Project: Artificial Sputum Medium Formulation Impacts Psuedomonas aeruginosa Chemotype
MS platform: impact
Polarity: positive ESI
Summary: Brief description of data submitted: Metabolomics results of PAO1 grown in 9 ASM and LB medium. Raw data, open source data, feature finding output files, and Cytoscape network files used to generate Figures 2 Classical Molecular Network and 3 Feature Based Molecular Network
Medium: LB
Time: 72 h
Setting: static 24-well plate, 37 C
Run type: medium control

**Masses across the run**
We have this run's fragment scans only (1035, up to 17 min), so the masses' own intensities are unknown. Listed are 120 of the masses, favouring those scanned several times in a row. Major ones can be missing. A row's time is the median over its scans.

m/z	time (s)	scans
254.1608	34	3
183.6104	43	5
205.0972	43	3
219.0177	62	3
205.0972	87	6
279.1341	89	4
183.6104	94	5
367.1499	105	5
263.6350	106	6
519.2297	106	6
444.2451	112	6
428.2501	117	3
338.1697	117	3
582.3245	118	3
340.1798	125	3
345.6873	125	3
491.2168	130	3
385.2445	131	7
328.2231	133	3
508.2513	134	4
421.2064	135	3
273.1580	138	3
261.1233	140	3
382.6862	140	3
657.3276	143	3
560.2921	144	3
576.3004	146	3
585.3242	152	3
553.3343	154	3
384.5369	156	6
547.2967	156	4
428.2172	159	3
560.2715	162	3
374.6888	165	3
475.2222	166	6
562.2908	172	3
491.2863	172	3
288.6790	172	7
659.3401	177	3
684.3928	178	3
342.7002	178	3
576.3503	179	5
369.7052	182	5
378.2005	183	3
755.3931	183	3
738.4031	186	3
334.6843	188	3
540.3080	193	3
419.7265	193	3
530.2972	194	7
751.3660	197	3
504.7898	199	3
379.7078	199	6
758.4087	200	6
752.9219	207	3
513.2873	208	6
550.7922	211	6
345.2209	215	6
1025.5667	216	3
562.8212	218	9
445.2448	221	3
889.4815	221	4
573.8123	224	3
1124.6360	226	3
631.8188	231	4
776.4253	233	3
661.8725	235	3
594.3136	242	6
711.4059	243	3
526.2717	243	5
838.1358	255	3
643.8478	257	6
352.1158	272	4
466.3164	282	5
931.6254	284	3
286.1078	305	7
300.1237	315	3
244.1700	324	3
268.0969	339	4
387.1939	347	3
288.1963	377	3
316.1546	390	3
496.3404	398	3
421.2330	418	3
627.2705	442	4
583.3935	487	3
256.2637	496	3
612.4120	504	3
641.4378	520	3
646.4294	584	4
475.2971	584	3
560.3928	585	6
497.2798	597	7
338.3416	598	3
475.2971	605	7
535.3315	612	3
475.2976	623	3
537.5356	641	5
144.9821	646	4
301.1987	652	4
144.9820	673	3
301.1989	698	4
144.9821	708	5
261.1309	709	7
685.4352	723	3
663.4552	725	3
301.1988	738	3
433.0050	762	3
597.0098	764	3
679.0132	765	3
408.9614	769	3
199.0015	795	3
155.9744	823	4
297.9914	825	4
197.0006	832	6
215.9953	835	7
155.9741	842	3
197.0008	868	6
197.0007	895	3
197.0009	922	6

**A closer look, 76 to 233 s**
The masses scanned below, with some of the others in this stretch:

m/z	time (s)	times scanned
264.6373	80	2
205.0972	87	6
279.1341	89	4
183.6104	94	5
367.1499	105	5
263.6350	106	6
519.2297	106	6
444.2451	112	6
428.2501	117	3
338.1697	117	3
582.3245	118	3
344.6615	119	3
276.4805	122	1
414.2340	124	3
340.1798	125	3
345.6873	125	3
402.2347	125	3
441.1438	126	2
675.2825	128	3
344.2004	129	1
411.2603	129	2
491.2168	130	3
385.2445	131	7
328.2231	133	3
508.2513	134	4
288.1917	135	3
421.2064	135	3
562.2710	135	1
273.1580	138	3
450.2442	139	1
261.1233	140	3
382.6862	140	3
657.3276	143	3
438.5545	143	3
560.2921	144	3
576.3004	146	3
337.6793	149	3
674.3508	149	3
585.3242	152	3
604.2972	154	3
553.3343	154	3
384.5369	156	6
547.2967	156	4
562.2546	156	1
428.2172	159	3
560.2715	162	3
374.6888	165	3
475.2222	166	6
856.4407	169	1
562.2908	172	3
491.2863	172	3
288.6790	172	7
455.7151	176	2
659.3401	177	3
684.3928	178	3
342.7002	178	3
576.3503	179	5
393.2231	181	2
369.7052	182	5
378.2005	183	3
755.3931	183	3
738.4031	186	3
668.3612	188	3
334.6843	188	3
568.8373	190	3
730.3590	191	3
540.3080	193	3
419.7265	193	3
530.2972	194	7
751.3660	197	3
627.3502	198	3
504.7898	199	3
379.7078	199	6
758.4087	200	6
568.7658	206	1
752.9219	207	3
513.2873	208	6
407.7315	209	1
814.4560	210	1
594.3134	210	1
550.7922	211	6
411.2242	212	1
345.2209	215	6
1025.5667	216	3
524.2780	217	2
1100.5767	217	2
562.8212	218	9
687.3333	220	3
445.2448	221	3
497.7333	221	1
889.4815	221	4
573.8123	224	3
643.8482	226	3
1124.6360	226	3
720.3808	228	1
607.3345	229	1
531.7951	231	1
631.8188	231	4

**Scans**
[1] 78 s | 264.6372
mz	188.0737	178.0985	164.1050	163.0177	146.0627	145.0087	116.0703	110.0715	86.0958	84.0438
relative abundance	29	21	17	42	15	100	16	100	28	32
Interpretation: Not annotated.

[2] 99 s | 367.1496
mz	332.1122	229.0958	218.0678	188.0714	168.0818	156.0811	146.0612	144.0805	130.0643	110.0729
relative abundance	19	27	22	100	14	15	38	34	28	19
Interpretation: Tentatively 1-beta-D-Glucopyranosyl-L-tryptophan, NC(Cc1cn(C2OC(CO)C(O)C(O)C2O)c2ccccc12)C(=O)O (C17H22N2O7, [M+H]+). (p = 0.67). Class: Nucleoside and nucleotide analogues.
Possible structures for C17H22N2O7 [M+H]+ (probability): 1-beta-D-Glucopyranosyl-L-tryptophan, NC(Cc1cn(C2OC(CO)C(O)C(O)C2O)c2ccccc12)C(=O)O 0.67; Tryptophan 2-C-mannoside, NC(Cc1c(C2OC(CO)C(O)C(O)C2O)[nH]c2ccccc12)C(=O)O 0.09; something else 0.24
Annotated peaks: 130.0643 C9H8N+; 144.0805 C10H10N+; 156.0811 C11H10N+; 188.0714 C11H10NO2+; 218.0678 C11H10N2O3+•; 229.0958 C13H13N2O2+; 332.1122 C17H18NO6+ loss of H2O + NH3

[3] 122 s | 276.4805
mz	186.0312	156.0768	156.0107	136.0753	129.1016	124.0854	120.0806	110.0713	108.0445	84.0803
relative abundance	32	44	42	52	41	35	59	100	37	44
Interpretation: No confident match or formula.

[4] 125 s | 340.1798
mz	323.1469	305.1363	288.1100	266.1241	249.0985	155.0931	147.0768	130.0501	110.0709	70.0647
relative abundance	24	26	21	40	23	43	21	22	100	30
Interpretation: Likely metal adduct ion. (p = 0.62)

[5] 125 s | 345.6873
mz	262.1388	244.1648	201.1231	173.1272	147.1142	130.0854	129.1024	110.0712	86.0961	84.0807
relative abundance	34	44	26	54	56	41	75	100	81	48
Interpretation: Small ions: 129.1024 C6H13N2O+, 86.0961 C5H12N+, 84.0807 C5H10N+. Often a marker: 86.0961 (leucine or isoleucine immonium), 84.0807 (lysine or pipecolate immonium); isomers are possible.

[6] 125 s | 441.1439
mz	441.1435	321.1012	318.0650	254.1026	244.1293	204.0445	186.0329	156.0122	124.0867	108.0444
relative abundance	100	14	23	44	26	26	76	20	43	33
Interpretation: Likely Cc1cc(C)nc(NS(=O)(=O)c2ccc(NC3OC(CO)C(O)C(O)C3O)cc2)n1 (C18H24N4O7S, [M+H]+). (p = 0.76). Class: Benzene and substituted derivatives.
Possible structures for C18H24N4O7S [M+H]+ (probability): Cc1cc(C)nc(NS(=O)(=O)c2ccc(NC3OC(CO)C(O)C(O)C3O)cc2)n1 0.76; something else 0.24
Annotated peaks: 108.0444 C6H6NO+; 124.0867 C6H10N3+ (piece *Nc1nc(C)cc(C)n1); 156.0122 C6H6NO2S+; 244.1293 C10H18N3O4+; 254.1026 C12H16NO5+ (piece *c1ccc(NC2OC(CO)C(O)C(O)C2O)cc1); 318.0650 C12H16NO7S+ (piece *S(=O)(=O)c1ccc(NC2OC(CO)C(O)C(O)C2O)cc1); 441.1435 C18H25N4O7S+ (precursor)

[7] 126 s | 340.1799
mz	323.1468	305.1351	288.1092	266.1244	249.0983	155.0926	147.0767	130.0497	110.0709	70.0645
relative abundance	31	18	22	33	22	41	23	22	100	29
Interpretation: Likely metal adduct ion. (p = 0.62)

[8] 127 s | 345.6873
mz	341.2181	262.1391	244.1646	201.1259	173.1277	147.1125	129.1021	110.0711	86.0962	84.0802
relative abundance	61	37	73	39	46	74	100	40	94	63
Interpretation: Small ions: 110.0711 C5H8N3+, 86.0962 C5H12N+, 84.0802 C5H10N+. Often a marker: 110.0711 (histidine immonium), 86.0962 (leucine or isoleucine immonium), 84.0802 (lysine or pipecolate immonium); isomers are possible.

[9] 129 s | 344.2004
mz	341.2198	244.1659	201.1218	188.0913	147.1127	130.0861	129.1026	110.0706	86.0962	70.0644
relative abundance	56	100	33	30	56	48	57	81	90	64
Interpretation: Tentative formulas, best first: C16H30N3O3S+, score 0.15. Small ions: 147.1127 C6H15N2O2+, 129.1026 C6H13N2O+, 110.0706 C5H8N3+, 86.0962 C5H12N+, 70.0644 C4H8N+. Often a marker: 110.0706 (histidine immonium), 86.0962 (leucine or isoleucine immonium), 70.0644 (proline immonium); isomers are possible.

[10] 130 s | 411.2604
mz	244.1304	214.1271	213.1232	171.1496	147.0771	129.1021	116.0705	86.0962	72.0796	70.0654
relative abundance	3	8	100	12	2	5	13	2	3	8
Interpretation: [M+H]+ of C20H34N4O5; probably CC(C)C(N)C(=O)NC(C(=O)N1CCCC1C(=O)N1CCCC1C(=O)O)C(C)C or a near isomer. (p = 0.75). Class: Polypeptides.
Annotated peaks: 70.0654 C4H8N+; 116.0705 C5H10NO2+; 129.1021 C6H13N2O+; 171.1496 C9H19N2O+; 213.1232 C10H17N2O3+

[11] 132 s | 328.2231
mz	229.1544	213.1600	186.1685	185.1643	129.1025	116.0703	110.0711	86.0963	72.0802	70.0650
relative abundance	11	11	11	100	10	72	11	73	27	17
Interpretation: Ion C16H30N3O4+, likely [M+H]+ of C16H29N3O4; structure open. (p = 0.95). Class: Carboxylic acids and derivatives.
Possible structures for C16H29N3O4 [M+H]+ (probability): Ile-Val-Pro, CCC(C)C(N)C(=O)NC(C(=O)N1CCCC1C(=O)O)C(C)C 0.10; Val-Ile-Pro, CCC(C)C(NC(=O)C(N)C(C)C)C(=O)N1CCCC1C(=O)O 0.08; Leu-Val-Pro, CC(C)CC(N)C(=O)NC(C(=O)N1CCCC1C(=O)O)C(C)C 0.06; Val-Leu-Pro, CC(C)CC(NC(=O)C(N)C(C)C)C(=O)N1CCCC1C(=O)O 0.04; something else 0.72
Annotated peaks: 70.0650 C4H8N+; 72.0802 C4H10N+; 86.0963 C5H12N+; 110.0711 C5H8N3+; 116.0703 C5H10NO2+; 129.1025 C6H13N2O+; 185.1643 C10H21N2O+; 213.1600 C11H21N2O2+; 229.1544 C11H21N2O3+ loss of C5H9NO

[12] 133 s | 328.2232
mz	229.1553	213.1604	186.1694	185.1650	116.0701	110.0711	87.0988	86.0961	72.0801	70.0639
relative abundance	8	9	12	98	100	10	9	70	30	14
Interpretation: Ion C16H30N3O4+, likely [M+H]+ of C16H29N3O4; structure open. (p = 0.96). Class: Carboxylic acids and derivatives.
Possible structures for C16H29N3O4 [M+H]+ (probability): Ile-Val-Pro, CCC(C)C(N)C(=O)NC(C(=O)N1CCCC1C(=O)O)C(C)C 0.10; Val-Ile-Pro, CCC(C)C(NC(=O)C(N)C(C)C)C(=O)N1CCCC1C(=O)O 0.08; Leu-Val-Pro, CC(C)CC(N)C(=O)NC(C(=O)N1CCCC1C(=O)O)C(C)C 0.06; Val-Leu-Pro, CC(C)CC(NC(=O)C(N)C(C)C)C(=O)N1CCCC1C(=O)O 0.04; something else 0.72
Annotated peaks: 72.0801 C4H10N+; 86.0961 C5H12N+; 110.0711 C5H8N3+; 116.0701 C5H10NO2+; 185.1650 C10H21N2O+; 213.1604 C11H21N2O2+; 229.1553 C11H21N2O3+ loss of C5H9NO

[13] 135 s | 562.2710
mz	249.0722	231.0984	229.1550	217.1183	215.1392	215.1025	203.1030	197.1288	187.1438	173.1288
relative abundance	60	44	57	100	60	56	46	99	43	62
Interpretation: Ion C23H40N5O11+, likely [M+H]+ of C23H39N5O11; structure open. (p = 0.71).
Annotated peaks: 173.1288 C8H17N2O2+; 187.1438 C9H19N2O2+; 197.1288 C10H17N2O2+; 203.1030 C8H15N2O4+; 215.1025 C9H15N2O4+; 215.1392 C10H19N2O3+; 217.1183 C9H17N2O4+; 229.1550 C11H21N2O3+; 231.0984 C9H15N2O5+; 249.0722 C8H13N2O7+

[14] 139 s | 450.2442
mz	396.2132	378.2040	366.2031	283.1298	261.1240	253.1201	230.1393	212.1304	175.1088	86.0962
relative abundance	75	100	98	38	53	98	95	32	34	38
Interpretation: Likely magnesium adduct ion: MgC18H39N4O5Cl+. (p = 0.74)

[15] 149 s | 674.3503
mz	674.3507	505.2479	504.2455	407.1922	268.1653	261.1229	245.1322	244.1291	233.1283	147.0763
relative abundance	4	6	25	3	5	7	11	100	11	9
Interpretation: Tentatively CC(N)C(=O)NC(C(=O)N1CCCC1C(=O)NC(Cc1ccc(O)cc1)C(=O)N1CCCC1C(=O)NC(CCC(N)=O)C(=O)O)C(C)C or a related isomer (C32H47N7O9, [M+H]+). (p = 0.51).
Annotated peaks: 147.0763 C5H11N2O3+; 233.1283 C13H17N2O2+; 261.1229 C14H17N2O3+; 268.1653 C13H22N3O3+; 504.2455 C24H34N5O7+; 674.3507 C32H48N7O9+ (precursor)

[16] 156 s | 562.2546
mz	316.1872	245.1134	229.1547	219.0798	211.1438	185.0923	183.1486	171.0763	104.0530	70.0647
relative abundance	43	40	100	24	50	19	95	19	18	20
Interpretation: Small ions: 171.0763 C7H11N2O3+, 70.0647 C4H8N+. Often a marker: 70.0647 (proline immonium); isomers are possible.

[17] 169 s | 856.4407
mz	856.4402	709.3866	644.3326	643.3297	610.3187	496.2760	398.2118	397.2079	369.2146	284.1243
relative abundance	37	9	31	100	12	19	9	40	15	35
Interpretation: Ion C37H62N9O14+, likely [M+H]+ of C37H61N9O14; structure open. (p = 0.85). Class: Carboxylic acids and derivatives.
Possible structures for C37H61N9O14 [M+H]+ (probability): CCC(C)C(NC(=O)C(CCC(=O)O)NC(=O)CNC(=O)C1CCCN1C(=O)C(NC(=O)C(N)CC(N)=O)C(C)C)C(=O)NC(C(=O)NC(CCC(=O)O)C(=O)O)C(C)C (in silico) 0.07; CC(C)CC(NC(=O)C(CCC(=O)O)NC(=O)CNC(=O)C1CCCN1C(=O)C(NC(=O)C(N)CC(N)=O)C(C)C)C(=O)NC(C(=O)NC(CCC(=O)O)C(=O)O)C(C)C (in silico) 0.04; something else 0.89

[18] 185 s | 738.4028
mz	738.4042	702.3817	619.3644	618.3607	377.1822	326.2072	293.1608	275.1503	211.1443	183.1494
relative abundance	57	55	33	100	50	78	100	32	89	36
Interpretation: Ion C34H56N7O11+, likely [M+H]+ of C34H55N7O11; structure open. (p = 0.78).
Annotated peaks: 183.1494 C10H19N2O+; 211.1443 C11H19N2O2+; 275.1503 C14H19N4O2+; 702.3817 C34H52N7O9+ loss of 2 H2O; 738.4042 C34H56N7O11+ (precursor)

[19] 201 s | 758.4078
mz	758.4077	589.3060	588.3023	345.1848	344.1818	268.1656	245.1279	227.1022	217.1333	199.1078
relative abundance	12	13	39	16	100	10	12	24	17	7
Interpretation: Ion C37H56N7O10+, likely [M+H]+ of C37H55N7O10; structure open. (p = 0.88). Class: Carboxylic acids and derivatives.
Possible structures for C37H55N7O10 [M+H]+ (probability): CC(NC(=O)C(N)C(C)C)C(=O)N1CCCC1C(=O)NC(Cc1ccccc1)C(=O)N1CCCC1C(=O)NC(CCC(=O)O)C(=O)NC(C(=O)O)C(C)C (in silico) 0.22; something else 0.78
Annotated peaks: 199.1078 C9H15N2O3+; 217.1333 C13H17N2O+; 227.1022 C10H15N2O4+; 245.1279 C14H17N2O2+; 268.1656 C13H22N3O3+; 588.3023 C29H42N5O8+; 758.4077 C37H56N7O10+ (precursor)

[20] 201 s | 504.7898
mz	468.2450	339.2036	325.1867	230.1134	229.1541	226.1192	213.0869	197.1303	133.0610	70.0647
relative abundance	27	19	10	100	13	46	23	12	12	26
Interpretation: Small ions: 70.0647 C4H8N+. Often a marker: 70.0647 (proline immonium); isomers are possible.

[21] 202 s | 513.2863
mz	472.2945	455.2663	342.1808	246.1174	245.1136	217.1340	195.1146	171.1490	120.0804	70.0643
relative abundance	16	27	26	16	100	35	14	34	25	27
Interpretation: Small ions: 120.0804 C8H10N+, 70.0643 C4H8N+. Often a marker: 120.0804 (phenylalanine immonium), 70.0643 (proline immonium); isomers are possible.

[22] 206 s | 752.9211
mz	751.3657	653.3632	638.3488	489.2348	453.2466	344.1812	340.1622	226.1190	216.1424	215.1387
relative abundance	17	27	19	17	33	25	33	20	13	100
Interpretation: Unassigned.

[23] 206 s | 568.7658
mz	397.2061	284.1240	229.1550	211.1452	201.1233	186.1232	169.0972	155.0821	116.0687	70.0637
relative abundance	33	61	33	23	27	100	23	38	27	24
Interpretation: Small ions: 169.0972 C8H13N2O2+.

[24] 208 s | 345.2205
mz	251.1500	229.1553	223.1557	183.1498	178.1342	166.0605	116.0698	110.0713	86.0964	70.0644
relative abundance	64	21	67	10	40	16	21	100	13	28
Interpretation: Likely magnesium adduct ion: MgC13H34N2O5Na+. (p = 0.51)

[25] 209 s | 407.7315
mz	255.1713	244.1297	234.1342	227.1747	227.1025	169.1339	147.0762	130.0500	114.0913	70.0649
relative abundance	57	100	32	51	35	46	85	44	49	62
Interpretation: Small ions: 169.1339 C9H17N2O+, 147.0762 C5H11N2O3+, 130.0500 C5H8NO3+, 70.0649 C4H8N+. Often a marker: 70.0649 (proline immonium); isomers are possible.

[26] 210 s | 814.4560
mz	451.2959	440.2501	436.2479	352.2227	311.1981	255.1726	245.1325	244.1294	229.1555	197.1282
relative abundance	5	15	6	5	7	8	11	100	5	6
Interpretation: Ion C37H64N7O13+, likely [M+H]+ of C37H63N7O13; structure open. (p = 0.77).
Annotated peaks: 197.1282 C10H17N2O2+; 229.1555 C11H21N2O3+; 451.2959 C28H39N2O3+

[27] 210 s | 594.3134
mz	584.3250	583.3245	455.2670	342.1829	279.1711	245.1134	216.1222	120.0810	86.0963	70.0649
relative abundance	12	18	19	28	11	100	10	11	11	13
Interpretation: Small ions: 120.0810 C8H10N+, 86.0963 C5H12N+, 70.0649 C4H8N+.

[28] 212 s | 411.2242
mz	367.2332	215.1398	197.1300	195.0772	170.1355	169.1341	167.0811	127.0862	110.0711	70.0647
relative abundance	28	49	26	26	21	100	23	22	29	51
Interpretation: Tentative formulas, best first: C19H31N4O6+, score 0.43. Precursor loses CO2 to 367.2332. Small ions: 169.1341 C9H17N2O+, 110.0711 C5H8N3+, 70.0647 C4H8N+. Often a marker: 110.0711 (histidine immonium), 70.0647 (proline immonium); isomers are possible.

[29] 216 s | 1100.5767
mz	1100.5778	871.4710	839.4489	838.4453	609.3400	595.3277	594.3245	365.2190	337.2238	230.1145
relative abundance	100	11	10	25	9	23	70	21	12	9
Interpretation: The ion is C55H78N11O13+. (p = 0.98). Class: Carboxylic acids and derivatives.
Annotated peaks: 337.2238 C17H29N4O3+; 1100.5778 C55H78N11O13+ (precursor)

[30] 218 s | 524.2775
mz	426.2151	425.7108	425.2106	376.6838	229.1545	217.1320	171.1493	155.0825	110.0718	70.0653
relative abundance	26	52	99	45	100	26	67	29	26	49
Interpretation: Small ions: 171.1493 C9H19N2O+, 70.0653 C4H8N+. Often a marker: 70.0653 (proline immonium); isomers are possible.

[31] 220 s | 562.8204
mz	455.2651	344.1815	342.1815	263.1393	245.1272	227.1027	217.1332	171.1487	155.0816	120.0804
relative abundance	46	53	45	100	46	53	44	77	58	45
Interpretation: Small ions: 155.0816 C7H11N2O2+, 120.0804 C8H10N+. Often a marker: 120.0804 (phenylalanine immonium); isomers are possible.

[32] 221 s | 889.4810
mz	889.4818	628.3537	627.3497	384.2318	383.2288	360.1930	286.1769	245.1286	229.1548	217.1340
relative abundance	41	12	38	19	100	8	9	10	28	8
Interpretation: Tentatively CCC(C)C(NC(=O)C1CCCN1C(=O)CNC(=O)C1CCCN1C(=O)C(Cc1ccccc1)NC(=O)C1CCCN1C(=O)C(Cc1ccc(O)cc1)NC(=O)C(N)C(C)C)C(=O)O or a related isomer (C46H64N8O10, [M+H]+). (p = 0.51). Class: Carboxylic acids and derivatives.
Possible structures for C46H64N8O10 [M+H]+ (probability): CCC(C)C(NC(=O)C1CCCN1C(=O)CNC(=O)C1CCCN1C(=O)C(Cc1ccccc1)NC(=O)C1CCCN1C(=O)C(Cc1ccc(O)cc1)NC(=O)C(N)C(C)C)C(=O)O 0.38; something else 0.62
Annotated peaks: 217.1340 C13H17N2O+; 229.1548 C11H21N2O3+; 245.1286 C14H17N2O2+; 889.4818 C46H65N8O10+ (precursor)

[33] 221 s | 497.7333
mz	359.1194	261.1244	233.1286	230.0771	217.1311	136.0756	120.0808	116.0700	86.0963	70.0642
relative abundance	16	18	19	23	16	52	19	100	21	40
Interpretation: Small ions: 120.0808 C8H10N+, 116.0700 C5H10NO2+, 86.0963 C5H12N+, 70.0642 C4H8N+. Often a marker: 120.0808 (phenylalanine immonium), 86.0963 (leucine or isoleucine immonium), 70.0642 (proline immonium); isomers are possible.

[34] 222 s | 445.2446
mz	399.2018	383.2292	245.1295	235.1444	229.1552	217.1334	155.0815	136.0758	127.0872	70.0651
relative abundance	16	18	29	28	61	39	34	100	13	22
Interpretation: Tentative formulas, best first: C23H33N4O5+, score 0.20. Precursor loses C2H6O to 399.2018. Small ions: 155.0815 C7H11N2O2+, 136.0758 C8H10NO+, 127.0872 C6H11N2O+, 70.0651 C4H8N+. Often a marker: 136.0758 (tyrosine immonium), 70.0651 (proline immonium); isomers are possible.

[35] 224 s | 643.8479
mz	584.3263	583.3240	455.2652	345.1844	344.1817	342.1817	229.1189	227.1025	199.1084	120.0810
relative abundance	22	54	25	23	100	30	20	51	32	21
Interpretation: Small ions: 120.0810 C8H10N+. Often a marker: 120.0810 (phenylalanine immonium); isomers are possible.

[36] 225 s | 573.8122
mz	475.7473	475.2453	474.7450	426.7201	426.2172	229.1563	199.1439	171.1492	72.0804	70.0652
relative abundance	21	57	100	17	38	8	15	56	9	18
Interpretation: Small ions: 171.1492 C9H19N2O+, 72.0804 C4H10N+, 70.0652 C4H8N+. Often a marker: 70.0652 (proline immonium); isomers are possible.

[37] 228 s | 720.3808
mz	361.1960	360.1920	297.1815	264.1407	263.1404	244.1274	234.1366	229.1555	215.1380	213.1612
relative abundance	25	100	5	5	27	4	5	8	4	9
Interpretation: Ion formula probably C35H54N5O11+. (p = 0.53).
Annotated peaks: 229.1555 C11H21N2O3+; 263.1404 C17H17N3+•; 297.1815 C15H25N2O4+; 360.1920 C19H26N3O4+

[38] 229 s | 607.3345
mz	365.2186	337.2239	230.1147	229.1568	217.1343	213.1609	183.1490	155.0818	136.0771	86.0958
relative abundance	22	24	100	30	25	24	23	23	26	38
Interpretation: Small ions: 86.0958 C5H12N+. Often a marker: 86.0958 (leucine or isoleucine immonium); isomers are possible.

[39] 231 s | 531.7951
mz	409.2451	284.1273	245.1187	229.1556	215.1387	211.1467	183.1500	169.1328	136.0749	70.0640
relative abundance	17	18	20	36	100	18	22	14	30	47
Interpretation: Unassigned.

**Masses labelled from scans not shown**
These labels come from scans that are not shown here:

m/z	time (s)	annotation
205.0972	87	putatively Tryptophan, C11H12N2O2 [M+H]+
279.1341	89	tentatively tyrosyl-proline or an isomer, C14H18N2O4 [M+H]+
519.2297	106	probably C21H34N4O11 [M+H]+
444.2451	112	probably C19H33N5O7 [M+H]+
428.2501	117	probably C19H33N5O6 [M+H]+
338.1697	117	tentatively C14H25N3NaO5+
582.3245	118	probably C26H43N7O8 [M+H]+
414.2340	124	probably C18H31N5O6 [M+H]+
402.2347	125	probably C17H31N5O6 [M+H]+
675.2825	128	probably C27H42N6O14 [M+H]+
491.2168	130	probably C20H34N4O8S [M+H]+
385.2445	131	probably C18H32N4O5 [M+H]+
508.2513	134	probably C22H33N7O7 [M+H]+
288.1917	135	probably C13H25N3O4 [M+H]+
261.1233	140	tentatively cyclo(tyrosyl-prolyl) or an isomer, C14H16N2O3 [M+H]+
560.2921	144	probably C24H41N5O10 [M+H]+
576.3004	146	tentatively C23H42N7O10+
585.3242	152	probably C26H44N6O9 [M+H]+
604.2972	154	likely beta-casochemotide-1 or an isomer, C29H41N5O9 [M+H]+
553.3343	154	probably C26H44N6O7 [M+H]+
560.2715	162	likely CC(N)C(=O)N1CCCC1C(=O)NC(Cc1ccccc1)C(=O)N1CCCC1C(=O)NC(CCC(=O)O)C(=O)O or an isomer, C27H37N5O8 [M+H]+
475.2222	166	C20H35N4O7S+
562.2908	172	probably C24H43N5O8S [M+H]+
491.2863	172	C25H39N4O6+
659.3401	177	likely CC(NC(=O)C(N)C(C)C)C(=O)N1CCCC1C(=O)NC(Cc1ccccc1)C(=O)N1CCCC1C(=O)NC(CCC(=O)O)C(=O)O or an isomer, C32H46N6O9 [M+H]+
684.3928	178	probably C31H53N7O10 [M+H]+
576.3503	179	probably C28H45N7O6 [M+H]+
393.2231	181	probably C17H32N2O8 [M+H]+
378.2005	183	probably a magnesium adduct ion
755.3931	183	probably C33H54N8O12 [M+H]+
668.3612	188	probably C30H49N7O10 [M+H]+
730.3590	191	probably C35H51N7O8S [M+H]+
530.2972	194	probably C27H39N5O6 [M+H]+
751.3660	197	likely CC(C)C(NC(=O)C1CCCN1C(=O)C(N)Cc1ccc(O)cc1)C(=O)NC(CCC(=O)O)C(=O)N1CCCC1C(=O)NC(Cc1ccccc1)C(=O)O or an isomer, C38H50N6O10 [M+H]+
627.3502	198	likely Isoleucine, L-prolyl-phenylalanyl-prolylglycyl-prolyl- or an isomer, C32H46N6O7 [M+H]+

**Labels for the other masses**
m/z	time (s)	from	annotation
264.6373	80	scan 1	unknown
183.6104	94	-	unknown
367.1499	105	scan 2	tentatively 1-beta-D-Glucopyranosyl-L-tryptophan, C17H22N2O7 [M+H]+
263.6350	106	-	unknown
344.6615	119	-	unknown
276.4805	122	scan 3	unknown
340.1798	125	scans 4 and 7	probably a metal adduct ion
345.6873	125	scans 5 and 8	unknown
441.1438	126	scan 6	likely Cc1cc(C)nc(NS(=O)(=O)c2ccc(NC3OC(CO)C(O)C(O)C3O)cc2)n1, C18H24N4O7S [M+H]+
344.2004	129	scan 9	unknown
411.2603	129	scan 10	likely CC(C)C(N)C(=O)NC(C(=O)N1CCCC1C(=O)N1CCCC1C(=O)O)C(C)C or an isomer, C20H34N4O5 [M+H]+
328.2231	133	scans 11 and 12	probably C16H29N3O4 [M+H]+
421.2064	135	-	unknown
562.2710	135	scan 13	probably C23H39N5O11 [M+H]+
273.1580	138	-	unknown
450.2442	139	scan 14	probably a magnesium adduct ion
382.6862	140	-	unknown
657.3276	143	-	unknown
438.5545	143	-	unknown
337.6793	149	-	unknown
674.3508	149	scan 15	tentatively CC(N)C(=O)NC(C(=O)N1CCCC1C(=O)NC(Cc1ccc(O)cc1)C(=O)N1CCCC1C(=O)NC(CCC(N)=O)C(=O)O)C(C)C or an isomer, C32H47N7O9 [M+H]+
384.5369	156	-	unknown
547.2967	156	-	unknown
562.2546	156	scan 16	unknown
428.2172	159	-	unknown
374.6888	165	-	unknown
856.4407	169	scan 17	probably C37H61N9O14 [M+H]+
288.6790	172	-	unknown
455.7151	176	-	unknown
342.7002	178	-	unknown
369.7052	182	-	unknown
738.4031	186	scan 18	probably C34H55N7O11 [M+H]+
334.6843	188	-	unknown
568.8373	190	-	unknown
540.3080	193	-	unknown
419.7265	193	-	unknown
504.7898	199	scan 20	unknown
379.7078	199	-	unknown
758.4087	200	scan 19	probably C37H55N7O10 [M+H]+
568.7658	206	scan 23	unknown
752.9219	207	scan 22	unknown
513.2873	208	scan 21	unknown
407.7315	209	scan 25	unknown
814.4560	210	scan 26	probably C37H63N7O13 [M+H]+
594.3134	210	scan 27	unknown
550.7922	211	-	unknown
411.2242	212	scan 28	unknown
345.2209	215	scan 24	probably a magnesium adduct ion
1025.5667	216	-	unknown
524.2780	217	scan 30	unknown
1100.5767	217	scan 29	C55H78N11O13+
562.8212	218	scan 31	unknown
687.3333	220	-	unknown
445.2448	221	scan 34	unknown
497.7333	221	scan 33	unknown
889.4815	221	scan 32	tentatively CCC(C)C(NC(=O)C1CCCN1C(=O)CNC(=O)C1CCCN1C(=O)C(Cc1ccccc1)NC(=O)C1CCCN1C(=O)C(Cc1ccc(O)cc1)NC(=O)C(N)C(C)C)C(=O)O or an isomer, C46H64N8O10 [M+H]+
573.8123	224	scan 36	unknown
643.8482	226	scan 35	unknown
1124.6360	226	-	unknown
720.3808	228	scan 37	tentatively C35H54N5O11+
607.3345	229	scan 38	unknown
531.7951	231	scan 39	unknown
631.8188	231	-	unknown